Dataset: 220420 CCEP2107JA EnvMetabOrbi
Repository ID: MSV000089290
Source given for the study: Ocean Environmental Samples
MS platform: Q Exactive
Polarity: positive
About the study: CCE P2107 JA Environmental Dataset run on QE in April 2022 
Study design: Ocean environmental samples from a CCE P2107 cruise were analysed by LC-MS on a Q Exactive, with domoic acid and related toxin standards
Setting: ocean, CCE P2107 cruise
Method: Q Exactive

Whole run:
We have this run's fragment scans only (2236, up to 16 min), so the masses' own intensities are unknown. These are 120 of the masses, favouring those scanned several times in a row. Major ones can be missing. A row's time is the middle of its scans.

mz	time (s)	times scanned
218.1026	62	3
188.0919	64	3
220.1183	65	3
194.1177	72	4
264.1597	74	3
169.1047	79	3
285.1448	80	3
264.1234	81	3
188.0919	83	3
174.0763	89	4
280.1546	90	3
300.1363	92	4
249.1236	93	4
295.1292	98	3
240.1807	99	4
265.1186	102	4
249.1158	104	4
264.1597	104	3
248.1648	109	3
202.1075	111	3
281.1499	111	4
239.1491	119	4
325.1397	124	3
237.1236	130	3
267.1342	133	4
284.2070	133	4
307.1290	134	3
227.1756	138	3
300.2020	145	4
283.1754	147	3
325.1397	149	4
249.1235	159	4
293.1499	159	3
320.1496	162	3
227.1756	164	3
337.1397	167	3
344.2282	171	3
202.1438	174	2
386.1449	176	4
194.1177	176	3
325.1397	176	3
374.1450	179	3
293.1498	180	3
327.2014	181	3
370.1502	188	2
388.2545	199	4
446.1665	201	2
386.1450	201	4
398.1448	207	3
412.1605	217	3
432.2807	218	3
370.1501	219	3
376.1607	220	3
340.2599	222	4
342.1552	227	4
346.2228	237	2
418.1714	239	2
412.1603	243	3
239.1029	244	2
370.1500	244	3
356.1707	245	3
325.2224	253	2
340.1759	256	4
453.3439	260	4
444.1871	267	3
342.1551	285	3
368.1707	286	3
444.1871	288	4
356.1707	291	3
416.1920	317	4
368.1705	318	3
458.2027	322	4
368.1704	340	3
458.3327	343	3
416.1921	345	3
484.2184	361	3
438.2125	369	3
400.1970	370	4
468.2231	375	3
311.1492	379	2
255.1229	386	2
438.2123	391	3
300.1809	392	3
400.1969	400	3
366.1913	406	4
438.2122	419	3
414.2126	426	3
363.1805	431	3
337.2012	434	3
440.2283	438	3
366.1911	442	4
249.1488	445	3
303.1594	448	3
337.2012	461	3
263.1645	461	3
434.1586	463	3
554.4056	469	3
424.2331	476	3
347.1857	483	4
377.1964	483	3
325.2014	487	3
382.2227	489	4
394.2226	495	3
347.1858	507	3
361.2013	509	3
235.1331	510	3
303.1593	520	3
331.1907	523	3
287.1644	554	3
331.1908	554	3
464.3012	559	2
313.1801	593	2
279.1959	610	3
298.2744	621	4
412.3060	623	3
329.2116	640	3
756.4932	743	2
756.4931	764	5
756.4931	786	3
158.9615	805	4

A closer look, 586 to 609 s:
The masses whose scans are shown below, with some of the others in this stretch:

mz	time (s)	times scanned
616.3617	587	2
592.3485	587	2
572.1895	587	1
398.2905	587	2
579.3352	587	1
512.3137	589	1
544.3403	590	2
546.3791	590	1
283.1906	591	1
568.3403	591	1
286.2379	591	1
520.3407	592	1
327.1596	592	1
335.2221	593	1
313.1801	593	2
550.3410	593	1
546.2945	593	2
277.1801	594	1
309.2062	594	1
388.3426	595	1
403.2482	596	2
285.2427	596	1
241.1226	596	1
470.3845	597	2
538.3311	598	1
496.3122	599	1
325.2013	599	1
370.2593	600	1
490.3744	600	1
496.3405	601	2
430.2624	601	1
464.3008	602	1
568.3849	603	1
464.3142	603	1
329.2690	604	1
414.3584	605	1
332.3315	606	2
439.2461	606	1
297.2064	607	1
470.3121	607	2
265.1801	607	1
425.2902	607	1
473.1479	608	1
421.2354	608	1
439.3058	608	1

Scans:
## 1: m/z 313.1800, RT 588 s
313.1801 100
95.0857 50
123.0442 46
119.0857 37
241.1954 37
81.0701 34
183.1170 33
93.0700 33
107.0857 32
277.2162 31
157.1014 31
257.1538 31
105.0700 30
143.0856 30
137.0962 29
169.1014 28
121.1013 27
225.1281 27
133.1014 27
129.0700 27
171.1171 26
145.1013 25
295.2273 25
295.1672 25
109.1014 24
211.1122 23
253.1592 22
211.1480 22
The ion is C20H25O3+.
Annotated peaks: 81.0701 C6H9+; 93.0700 C7H9+; 95.0857 C7H11+; 105.0700 C8H9+; 107.0857 C8H11+; 109.1014 C8H13+; 119.0857 C9H11+; 121.1013 C9H13+; 123.0442 C7H7O2+; 129.0700 C10H9+; 137.0962 C9H13O+; 143.0856 C11H11+; 157.1014 C12H13+; 169.1014 C13H13+; 171.1171 C13H15+; 183.1170 C14H15+; 211.1122 C15H15O+; 211.1480 C16H19+; 225.1281 C16H17O+ loss of C4H8O2; 241.1954 C18H25+ loss of C2O3; 253.1592 C18H21O+ loss of C2H4O2; 257.1538 C17H21O2+ loss of C3H4O; 313.1801 C20H25O3+ precursor

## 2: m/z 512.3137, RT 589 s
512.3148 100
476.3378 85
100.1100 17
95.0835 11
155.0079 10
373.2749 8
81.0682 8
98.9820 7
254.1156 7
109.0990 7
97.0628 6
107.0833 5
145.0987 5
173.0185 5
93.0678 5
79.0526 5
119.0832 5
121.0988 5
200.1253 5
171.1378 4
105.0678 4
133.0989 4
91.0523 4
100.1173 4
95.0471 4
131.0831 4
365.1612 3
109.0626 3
Neutral losses: HCl to 476.3378. By mass alone: 171.1378 C10H19O2+.

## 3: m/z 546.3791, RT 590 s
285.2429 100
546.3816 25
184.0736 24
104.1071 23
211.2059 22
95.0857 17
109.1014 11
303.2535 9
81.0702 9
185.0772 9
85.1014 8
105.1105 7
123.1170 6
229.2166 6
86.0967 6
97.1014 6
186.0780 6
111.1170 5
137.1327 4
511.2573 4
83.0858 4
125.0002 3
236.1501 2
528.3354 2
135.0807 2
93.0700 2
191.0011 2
Best ion formula, uncertain: C32H52NO6+. A better scan would help confirm this.
Annotated peaks: 81.0702 C6H9+; 85.1014 C6H13+; 86.0967 C5H12N+; 95.0857 C7H11+; 97.1014 C7H13+; 104.1071 C5H14NO+; 109.1014 C8H13+; 111.1170 C8H15+; 123.1170 C9H15+; 211.2059 C14H27O+; 229.2166 C14H29O2+; 285.2429 C17H33O3+; 303.2535 C17H35O4+; 546.3816 C32H52NO6+ precursor

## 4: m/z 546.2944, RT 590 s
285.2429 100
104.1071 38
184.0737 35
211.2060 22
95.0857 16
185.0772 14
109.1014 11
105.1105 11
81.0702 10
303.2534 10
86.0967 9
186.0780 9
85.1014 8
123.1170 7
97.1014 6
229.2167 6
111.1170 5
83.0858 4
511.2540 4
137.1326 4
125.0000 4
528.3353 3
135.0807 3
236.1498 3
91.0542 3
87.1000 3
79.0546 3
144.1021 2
By mass alone: 123.1170 C9H15+, 109.1014 C8H13+, 104.1071 C5H14NO+, 97.1014 C7H13+, 95.0857 C7H11+, 86.0967 C5H12N+, 85.1014 C6H13+, 81.0702 C6H9+. Often a marker: 104.1071 (choline); isomers are possible. Tentative formulas, best first: C30H41N3NaO5+, score 0.09.

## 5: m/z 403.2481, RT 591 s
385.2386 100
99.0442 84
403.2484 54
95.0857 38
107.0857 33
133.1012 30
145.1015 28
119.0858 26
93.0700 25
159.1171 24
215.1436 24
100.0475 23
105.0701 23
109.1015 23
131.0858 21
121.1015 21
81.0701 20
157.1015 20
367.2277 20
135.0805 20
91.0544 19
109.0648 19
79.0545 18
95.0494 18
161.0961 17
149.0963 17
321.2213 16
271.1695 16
The ion is C24H35O5+.
Annotated peaks: 79.0545 C6H7+; 81.0701 C6H9+; 91.0544 C7H7+; 93.0700 C7H9+; 95.0494 C6H7O+; 95.0857 C7H11+; 99.0442 C5H7O2+; 105.0701 C8H9+; 107.0857 C8H11+; 109.0648 C7H9O+; 109.1015 C8H13+; 119.0858 C9H11+; 121.1015 C9H13+; 131.0858 C10H11+; 135.0805 C9H11O+; 149.0963 C10H13O+; 157.1015 C12H13+; 159.1171 C12H15+; 161.0961 C11H13O+; 215.1436 C15H19O+; 271.1695 C18H23O2+; 321.2213 C23H29O+; 367.2277 C24H31O3+ loss of 2 H2O; 385.2386 C24H33O4+ loss of H2O; 403.2484 C24H35O5+ precursor

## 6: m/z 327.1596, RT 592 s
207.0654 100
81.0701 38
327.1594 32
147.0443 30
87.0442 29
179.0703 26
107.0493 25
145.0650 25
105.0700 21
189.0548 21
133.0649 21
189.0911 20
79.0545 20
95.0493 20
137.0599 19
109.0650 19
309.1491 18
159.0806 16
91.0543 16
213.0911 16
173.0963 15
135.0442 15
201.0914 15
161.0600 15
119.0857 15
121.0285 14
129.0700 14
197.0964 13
The ion is C20H23O4+.
Annotated peaks: 79.0545 C6H7+; 81.0701 C6H9+; 87.0442 C4H7O2+; 91.0543 C7H7+; 95.0493 C6H7O+; 105.0700 C8H9+; 107.0493 C7H7O+; 109.0650 C7H9O+; 119.0857 C9H11+; 121.0285 C7H5O2+; 129.0700 C10H9+; 133.0649 C9H9O+; 135.0442 C8H7O2+; 137.0599 C8H9O2+; 145.0650 C10H9O+; 147.0443 C9H7O2+; 159.0806 C11H11O+; 161.0600 C10H9O2+; 173.0963 C12H13O+; 179.0703 C10H11O3+; 189.0548 C11H9O3+; 189.0911 C12H13O2+; 197.0964 C14H13O+; 201.0914 C13H13O2+; 207.0654 C11H11O4+; 213.0911 C14H13O2+; 309.1491 C20H21O3+ loss of H2O; 327.1594 C20H23O4+ precursor

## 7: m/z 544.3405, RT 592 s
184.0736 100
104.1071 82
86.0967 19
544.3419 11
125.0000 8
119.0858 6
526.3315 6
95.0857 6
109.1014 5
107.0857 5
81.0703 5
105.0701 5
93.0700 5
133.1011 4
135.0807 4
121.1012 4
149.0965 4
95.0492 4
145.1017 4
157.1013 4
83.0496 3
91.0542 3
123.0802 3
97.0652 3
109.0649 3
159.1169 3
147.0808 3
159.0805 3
Fragments are those of a lysophosphatidylcholine. Mass fits LPC 20:4, C28H50NO7P, as [M+H]+.
Annotated peaks: 81.0703 C6H9+; 86.0967 C5H12N+; 93.0700 C7H9+; 95.0492 C6H7O+; 95.0857 C7H11+; 104.1071 C5H14NO+; 105.0701 C8H9+; 107.0857 C8H11+; 109.1014 C8H13+; 119.0858 C9H11+; 121.1012 C9H13+; 125.0000 C2H6O4P+; 135.0807 C9H11O+; 149.0965 C10H13O+; 184.0736 C5H15NO4P+; 544.3419 C28H51NO7P+ precursor

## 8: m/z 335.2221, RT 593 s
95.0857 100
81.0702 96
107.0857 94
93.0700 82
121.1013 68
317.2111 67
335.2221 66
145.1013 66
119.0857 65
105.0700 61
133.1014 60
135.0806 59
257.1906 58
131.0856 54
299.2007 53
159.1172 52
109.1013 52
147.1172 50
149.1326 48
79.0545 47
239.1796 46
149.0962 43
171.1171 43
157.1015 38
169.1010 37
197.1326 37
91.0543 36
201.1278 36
C20H31O4+; most likely C20H30O4 as [M+H]+. No structure assigned.
Annotated peaks: 79.0545 C6H7+; 81.0702 C6H9+; 91.0543 C7H7+; 93.0700 C7H9+; 95.0857 C7H11+; 105.0700 C8H9+; 107.0857 C8H11+; 109.1013 C8H13+; 119.0857 C9H11+; 121.1013 C9H13+; 131.0856 C10H11+; 135.0806 C9H11O+; 147.1172 C11H15+; 149.0962 C10H13O+; 149.1326 C11H17+; 157.1015 C12H13+; 159.1172 C12H15+; 169.1010 C13H13+; 171.1171 C13H15+; 201.1278 C14H17O+; 239.1796 C18H23+; 257.1906 C18H25O+ loss of C2H6O3; 299.2007 C20H27O2+ loss of 2 H2O; 317.2111 C20H29O3+ loss of H2O; 335.2221 C20H31O4+ precursor

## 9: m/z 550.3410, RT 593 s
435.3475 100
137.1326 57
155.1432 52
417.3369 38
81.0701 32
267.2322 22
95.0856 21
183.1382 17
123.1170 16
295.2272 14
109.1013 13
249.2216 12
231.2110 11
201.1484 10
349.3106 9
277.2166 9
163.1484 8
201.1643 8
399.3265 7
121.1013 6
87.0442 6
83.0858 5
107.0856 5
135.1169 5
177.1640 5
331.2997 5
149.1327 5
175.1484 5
C27H52NO8S+; most likely C27H48O8S as [M+NH4]+. No structure assigned.
Annotated peaks: 81.0701 C6H9+; 83.0858 C6H11+; 87.0442 C4H7O2+; 95.0856 C7H11+; 107.0856 C8H11+; 109.1013 C8H13+; 121.1013 C9H13+; 123.1170 C9H15+; 135.1169 C10H15+; 137.1326 C10H17+; 149.1327 C11H17+; 155.1432 C10H19O+; 163.1484 C12H19+; 175.1484 C13H19+; 177.1640 C13H21+; 183.1382 C11H19O2+; 201.1484 C11H21O3+; 201.1643 C15H21+; 231.2110 C17H27+; 249.2216 C17H29O+; 267.2322 C17H31O2+; 277.2166 C18H29O2+; 295.2272 C18H31O3+; 331.2997 C23H39O+; 349.3106 C23H41O2+

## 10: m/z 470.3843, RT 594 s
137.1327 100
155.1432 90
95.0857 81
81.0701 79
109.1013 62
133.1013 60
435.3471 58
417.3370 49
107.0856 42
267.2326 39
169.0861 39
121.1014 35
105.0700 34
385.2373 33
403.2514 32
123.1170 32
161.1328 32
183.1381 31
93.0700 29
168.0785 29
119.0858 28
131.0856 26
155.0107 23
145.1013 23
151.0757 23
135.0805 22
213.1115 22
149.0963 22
C27H52NO5+; most likely C27H48O5 as [M+NH4]+. No structure assigned.
Annotated peaks: 81.0701 C6H9+; 93.0700 C7H9+; 95.0857 C7H11+; 105.0700 C8H9+; 107.0856 C8H11+; 109.1013 C8H13+; 119.0858 C9H11+; 121.1014 C9H13+; 123.1170 C9H15+; 131.0856 C10H11+; 135.0805 C9H11O+; 137.1327 C10H17+; 149.0963 C10H13O+; 151.0757 C9H11O2+; 155.1432 C10H19O+; 161.1328 C12H17+; 168.0785 C9H12O3+•; 169.0861 C9H13O3+; 183.1381 C11H19O2+; 213.1115 C11H17O4+; 267.2326 C17H31O2+; 417.3370 C27H45O3+ loss of 2 H2O + NH3; 435.3471 C27H47O4+ loss of H2O + NH3

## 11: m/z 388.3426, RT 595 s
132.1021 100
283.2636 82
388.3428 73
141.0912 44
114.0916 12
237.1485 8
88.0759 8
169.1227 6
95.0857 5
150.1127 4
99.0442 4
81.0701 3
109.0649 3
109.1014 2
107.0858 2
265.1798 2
[M+H]+ of C22H45NO4; a weak lead is 2-[bis(2-hydroxyethyl)amino]ethyl hexadecanoate, CCCCCCCCCCCCCCCC(=O)OCCN(CCO)CCO or something close to it. Likely class: Fatty Acyls.
Annotated peaks: 88.0759 C4H10NO+; 95.0857 C7H11+; 114.0916 C6H12NO+; 132.1021 C6H14NO2+; 141.0912 C8H13O2+; 169.1227 C10H17O2+; 283.2636 C18H35O2+; 388.3428 C22H46NO4+ precursor
Candidates for C22H45NO4 [M+H]+, with the chance of each: 2-[bis(2-hydroxyethyl)amino]ethyl hexadecanoate, CCCCCCCCCCCCCCCC(=O)OCCN(CCO)CCO, p=0.43; something else, p=0.57

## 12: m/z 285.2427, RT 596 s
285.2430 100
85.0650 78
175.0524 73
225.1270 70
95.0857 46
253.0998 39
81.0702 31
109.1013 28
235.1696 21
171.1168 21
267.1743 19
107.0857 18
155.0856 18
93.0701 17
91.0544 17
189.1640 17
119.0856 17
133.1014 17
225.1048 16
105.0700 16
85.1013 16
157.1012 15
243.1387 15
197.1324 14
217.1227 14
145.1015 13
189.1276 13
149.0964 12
Best ion formula, uncertain: C17H33O3+.

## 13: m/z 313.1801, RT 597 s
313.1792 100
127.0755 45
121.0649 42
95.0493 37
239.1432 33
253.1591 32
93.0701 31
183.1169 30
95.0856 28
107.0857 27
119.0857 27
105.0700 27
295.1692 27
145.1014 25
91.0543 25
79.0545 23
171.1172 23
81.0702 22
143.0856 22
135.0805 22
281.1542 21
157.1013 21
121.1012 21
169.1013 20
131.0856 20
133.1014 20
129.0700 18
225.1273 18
The ion is C20H25O3+.
Annotated peaks: 79.0545 C6H7+; 81.0702 C6H9+; 91.0543 C7H7+; 93.0701 C7H9+; 95.0493 C6H7O+; 95.0856 C7H11+; 105.0700 C8H9+; 107.0857 C8H11+; 119.0857 C9H11+; 121.0649 C8H9O+; 121.1012 C9H13+; 127.0755 C7H11O2+; 129.0700 C10H9+; 131.0856 C10H11+; 135.0805 C9H11O+; 143.0856 C11H11+; 157.1013 C12H13+; 169.1013 C13H13+; 171.1172 C13H15+; 183.1169 C14H15+; 225.1273 C16H17O+ loss of C4H8O2; 239.1432 C17H19O+ loss of C3H6O2; 253.1591 C18H21O+ loss of C2H4O2; 281.1542 C19H21O2+ loss of CH4O; 295.1692 C20H23O2+ loss of H2O; 313.1792 C20H25O3+ precursor

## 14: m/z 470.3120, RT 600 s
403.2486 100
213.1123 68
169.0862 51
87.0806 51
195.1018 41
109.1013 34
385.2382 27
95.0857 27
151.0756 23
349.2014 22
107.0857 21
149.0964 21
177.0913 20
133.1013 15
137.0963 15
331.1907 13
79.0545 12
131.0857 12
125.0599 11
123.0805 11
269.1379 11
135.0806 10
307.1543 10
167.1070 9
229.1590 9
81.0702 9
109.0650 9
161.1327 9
C25H44NO7+; most likely C25H40O7 as [M+NH4]+. No structure assigned.
Annotated peaks: 79.0545 C6H7+; 81.0702 C6H9+; 87.0806 C5H11O+; 95.0857 C7H11+; 107.0857 C8H11+; 109.0650 C7H9O+; 109.1013 C8H13+; 123.0805 C8H11O+; 125.0599 C7H9O2+; 131.0857 C10H11+; 135.0806 C9H11O+; 137.0963 C9H13O+; 149.0964 C10H13O+; 151.0756 C9H11O2+; 161.1327 C12H17+; 167.1070 C10H15O2+; 169.0862 C9H13O3+; 177.0913 C11H13O2+; 195.1018 C11H15O3+; 213.1123 C11H17O4+; 229.1590 C16H21O+; 269.1379 C14H21O5+; 385.2382 C24H33O4+; 403.2486 C24H35O5+

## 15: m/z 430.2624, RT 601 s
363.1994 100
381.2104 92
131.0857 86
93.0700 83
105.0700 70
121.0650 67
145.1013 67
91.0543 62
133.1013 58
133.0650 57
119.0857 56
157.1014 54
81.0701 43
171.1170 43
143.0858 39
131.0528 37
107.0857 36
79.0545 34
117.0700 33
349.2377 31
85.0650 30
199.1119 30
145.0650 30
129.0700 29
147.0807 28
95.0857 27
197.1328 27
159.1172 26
Best ion formula, uncertain: C22H40NO5S+.
Annotated peaks: 79.0545 C6H7+; 81.0701 C6H9+; 85.0650 C5H9O+; 91.0543 C7H7+; 93.0700 C7H9+; 95.0857 C7H11+; 105.0700 C8H9+; 107.0857 C8H11+; 117.0700 C9H9+; 119.0857 C9H11+; 121.0650 C8H9O+; 129.0700 C10H9+; 131.0528 C6H11OS+; 131.0857 C10H11+; 133.0650 C9H9O+; 143.0858 C11H11+; 145.0650 C10H9O+; 147.0807 C10H11O+; 157.1014 C12H13+; 159.1172 C12H15+; 171.1170 C13H15+; 197.1328 C15H17+; 199.1119 C14H15O+; 349.2377 C21H33O4+; 363.1994 C21H31O3S+; 381.2104 C21H33O4S+

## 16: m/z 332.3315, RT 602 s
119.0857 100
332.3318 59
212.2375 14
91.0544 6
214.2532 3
The ion is C23H42N+.
Annotated peaks: 91.0544 C7H7+; 119.0857 C9H11+; 212.2375 C14H30N+; 332.3318 C23H42N+ precursor

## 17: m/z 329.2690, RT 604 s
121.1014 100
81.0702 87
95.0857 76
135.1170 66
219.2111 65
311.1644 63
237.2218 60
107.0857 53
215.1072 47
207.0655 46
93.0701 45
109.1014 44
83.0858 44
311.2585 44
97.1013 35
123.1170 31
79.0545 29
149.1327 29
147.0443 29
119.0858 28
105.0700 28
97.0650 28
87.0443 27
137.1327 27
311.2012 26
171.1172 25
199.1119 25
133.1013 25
The ion is C19H37O4+. Likely class: Glycerolipids.
Annotated peaks: 79.0545 C6H7+; 81.0702 C6H9+; 83.0858 C6H11+; 87.0443 C4H7O2+; 93.0701 C7H9+; 95.0857 C7H11+; 97.0650 C6H9O+; 97.1013 C7H13+; 105.0700 C8H9+; 107.0857 C8H11+; 109.1014 C8H13+; 119.0858 C9H11+; 121.1014 C9H13+; 123.1170 C9H15+; 135.1170 C10H15+; 137.1327 C10H17+; 149.1327 C11H17+; 171.1172 C13H15+; 219.2111 C16H27+; 237.2218 C16H29O+ loss of C3H8O3; 311.2585 C19H35O3+ loss of H2O

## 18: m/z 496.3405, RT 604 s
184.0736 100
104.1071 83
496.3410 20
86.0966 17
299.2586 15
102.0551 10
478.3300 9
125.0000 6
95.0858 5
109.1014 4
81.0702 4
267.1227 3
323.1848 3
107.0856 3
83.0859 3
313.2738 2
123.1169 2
[M+H]+ of LPC 16:0, C24H50NO7P (rule-based lipid annotation).
Annotated peaks: 81.0702 C6H9+; 86.0966 C5H12N+; 95.0858 C7H11+; 102.0551 C4H8NO2+; 104.1071 C5H14NO+; 109.1014 C8H13+; 125.0000 C2H6O4P+; 184.0736 C5H15NO4P+; 299.2586 C18H35O3+; 478.3300 C24H49NO6P+ loss of H2O; 496.3410 C24H51NO7P+ precursor

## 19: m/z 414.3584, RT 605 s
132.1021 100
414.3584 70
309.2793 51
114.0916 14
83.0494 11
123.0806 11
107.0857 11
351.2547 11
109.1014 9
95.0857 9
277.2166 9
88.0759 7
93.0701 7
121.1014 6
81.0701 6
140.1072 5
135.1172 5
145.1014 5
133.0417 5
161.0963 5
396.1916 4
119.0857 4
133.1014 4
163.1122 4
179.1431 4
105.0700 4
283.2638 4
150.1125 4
The ion is C24H48NO4+.
Annotated peaks: 81.0701 C6H9+; 83.0494 C5H7O+; 88.0759 C4H10NO+; 93.0701 C7H9+; 95.0857 C7H11+; 107.0857 C8H11+; 109.1014 C8H13+; 114.0916 C6H12NO+; 119.0857 C9H11+; 121.1014 C9H13+; 123.0806 C8H11O+; 132.1021 C6H14NO2+; 135.1172 C10H15+; 140.1072 C8H14NO+; 161.0963 C11H13O+; 163.1122 C11H15O+; 179.1431 C12H19O+; 309.2793 C20H37O2+; 414.3584 C24H48NO4+ precursor

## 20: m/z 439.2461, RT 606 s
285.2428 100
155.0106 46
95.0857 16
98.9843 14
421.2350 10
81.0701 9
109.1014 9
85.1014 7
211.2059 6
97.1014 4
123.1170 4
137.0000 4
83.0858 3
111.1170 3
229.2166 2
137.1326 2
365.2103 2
The ion is C20H40O8P+. Likely class: Glycerophospholipids.
Annotated peaks: 81.0701 C6H9+; 85.1014 C6H13+; 95.0857 C7H11+; 97.1014 C7H13+; 98.9843 H4O4P+; 109.1014 C8H13+; 123.1170 C9H15+; 137.0000 C3H6O4P+; 155.0106 C3H8O5P+; 211.2059 C14H27O+; 285.2428 C17H33O3+; 421.2350 C20H38O7P+ loss of H2O

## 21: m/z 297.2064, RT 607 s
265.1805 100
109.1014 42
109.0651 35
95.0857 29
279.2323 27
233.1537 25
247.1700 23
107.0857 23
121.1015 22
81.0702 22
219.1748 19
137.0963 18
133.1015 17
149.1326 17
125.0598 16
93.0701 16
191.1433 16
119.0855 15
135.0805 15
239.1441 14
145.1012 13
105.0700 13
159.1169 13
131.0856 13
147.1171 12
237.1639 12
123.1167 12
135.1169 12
The ion is C17H29O4+.
Annotated peaks: 81.0702 C6H9+; 93.0701 C7H9+; 95.0857 C7H11+; 105.0700 C8H9+; 107.0857 C8H11+; 109.0651 C7H9O+; 109.1014 C8H13+; 119.0855 C9H11+; 121.1015 C9H13+; 123.1167 C9H15+; 125.0598 C7H9O2+; 131.0856 C10H11+; 135.0805 C9H11O+; 135.1169 C10H15+; 137.0963 C9H13O+; 147.1171 C11H15+; 149.1326 C11H17+; 159.1169 C12H15+; 191.1433 C13H19O+; 219.1748 C15H23O+ loss of C2H6O3; 233.1537 C15H21O2+; 247.1700 C16H23O2+; 265.1805 C16H25O3+ loss of CH4O

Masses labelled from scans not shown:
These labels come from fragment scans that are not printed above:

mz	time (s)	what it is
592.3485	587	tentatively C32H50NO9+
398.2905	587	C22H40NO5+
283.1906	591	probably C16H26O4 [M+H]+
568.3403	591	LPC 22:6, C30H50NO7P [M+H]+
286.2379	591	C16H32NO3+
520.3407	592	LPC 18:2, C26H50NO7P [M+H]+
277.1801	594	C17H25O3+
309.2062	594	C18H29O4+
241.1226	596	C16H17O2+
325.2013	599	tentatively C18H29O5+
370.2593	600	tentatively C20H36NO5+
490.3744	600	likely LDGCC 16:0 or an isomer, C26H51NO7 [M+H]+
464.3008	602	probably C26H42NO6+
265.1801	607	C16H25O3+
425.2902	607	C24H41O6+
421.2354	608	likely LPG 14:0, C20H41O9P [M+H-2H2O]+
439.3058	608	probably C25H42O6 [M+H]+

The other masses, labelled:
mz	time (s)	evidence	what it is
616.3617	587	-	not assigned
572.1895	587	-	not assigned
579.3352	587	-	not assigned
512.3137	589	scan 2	not assigned
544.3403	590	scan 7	LPC 20:4, C28H50NO7P [M+H]+
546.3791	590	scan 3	tentatively C32H52NO6+
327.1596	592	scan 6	C20H23O4+
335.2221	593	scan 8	probably C20H30O4 [M+H]+
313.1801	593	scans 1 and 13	C20H25O3+
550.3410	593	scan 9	probably C27H48O8S [M+NH4]+
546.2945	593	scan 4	not assigned
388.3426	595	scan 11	tentatively 2-[bis(2-hydroxyethyl)amino]ethyl hexadecanoate or an isomer, C22H45NO4 [M+H]+, usually a lab contaminant
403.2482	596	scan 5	C24H35O5+
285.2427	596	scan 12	tentatively C17H33O3+
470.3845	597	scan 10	probably C27H48O5 [M+NH4]+
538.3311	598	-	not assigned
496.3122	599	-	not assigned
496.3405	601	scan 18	LPC 16:0, C24H50NO7P [M+H]+
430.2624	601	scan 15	tentatively C22H40NO5S+
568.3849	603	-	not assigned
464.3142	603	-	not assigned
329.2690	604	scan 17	C19H37O4+
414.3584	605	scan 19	C24H48NO4+
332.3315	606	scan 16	C23H42N+
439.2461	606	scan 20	C20H40O8P+
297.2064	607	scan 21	C17H29O4+
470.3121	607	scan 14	probably C25H40O7 [M+NH4]+
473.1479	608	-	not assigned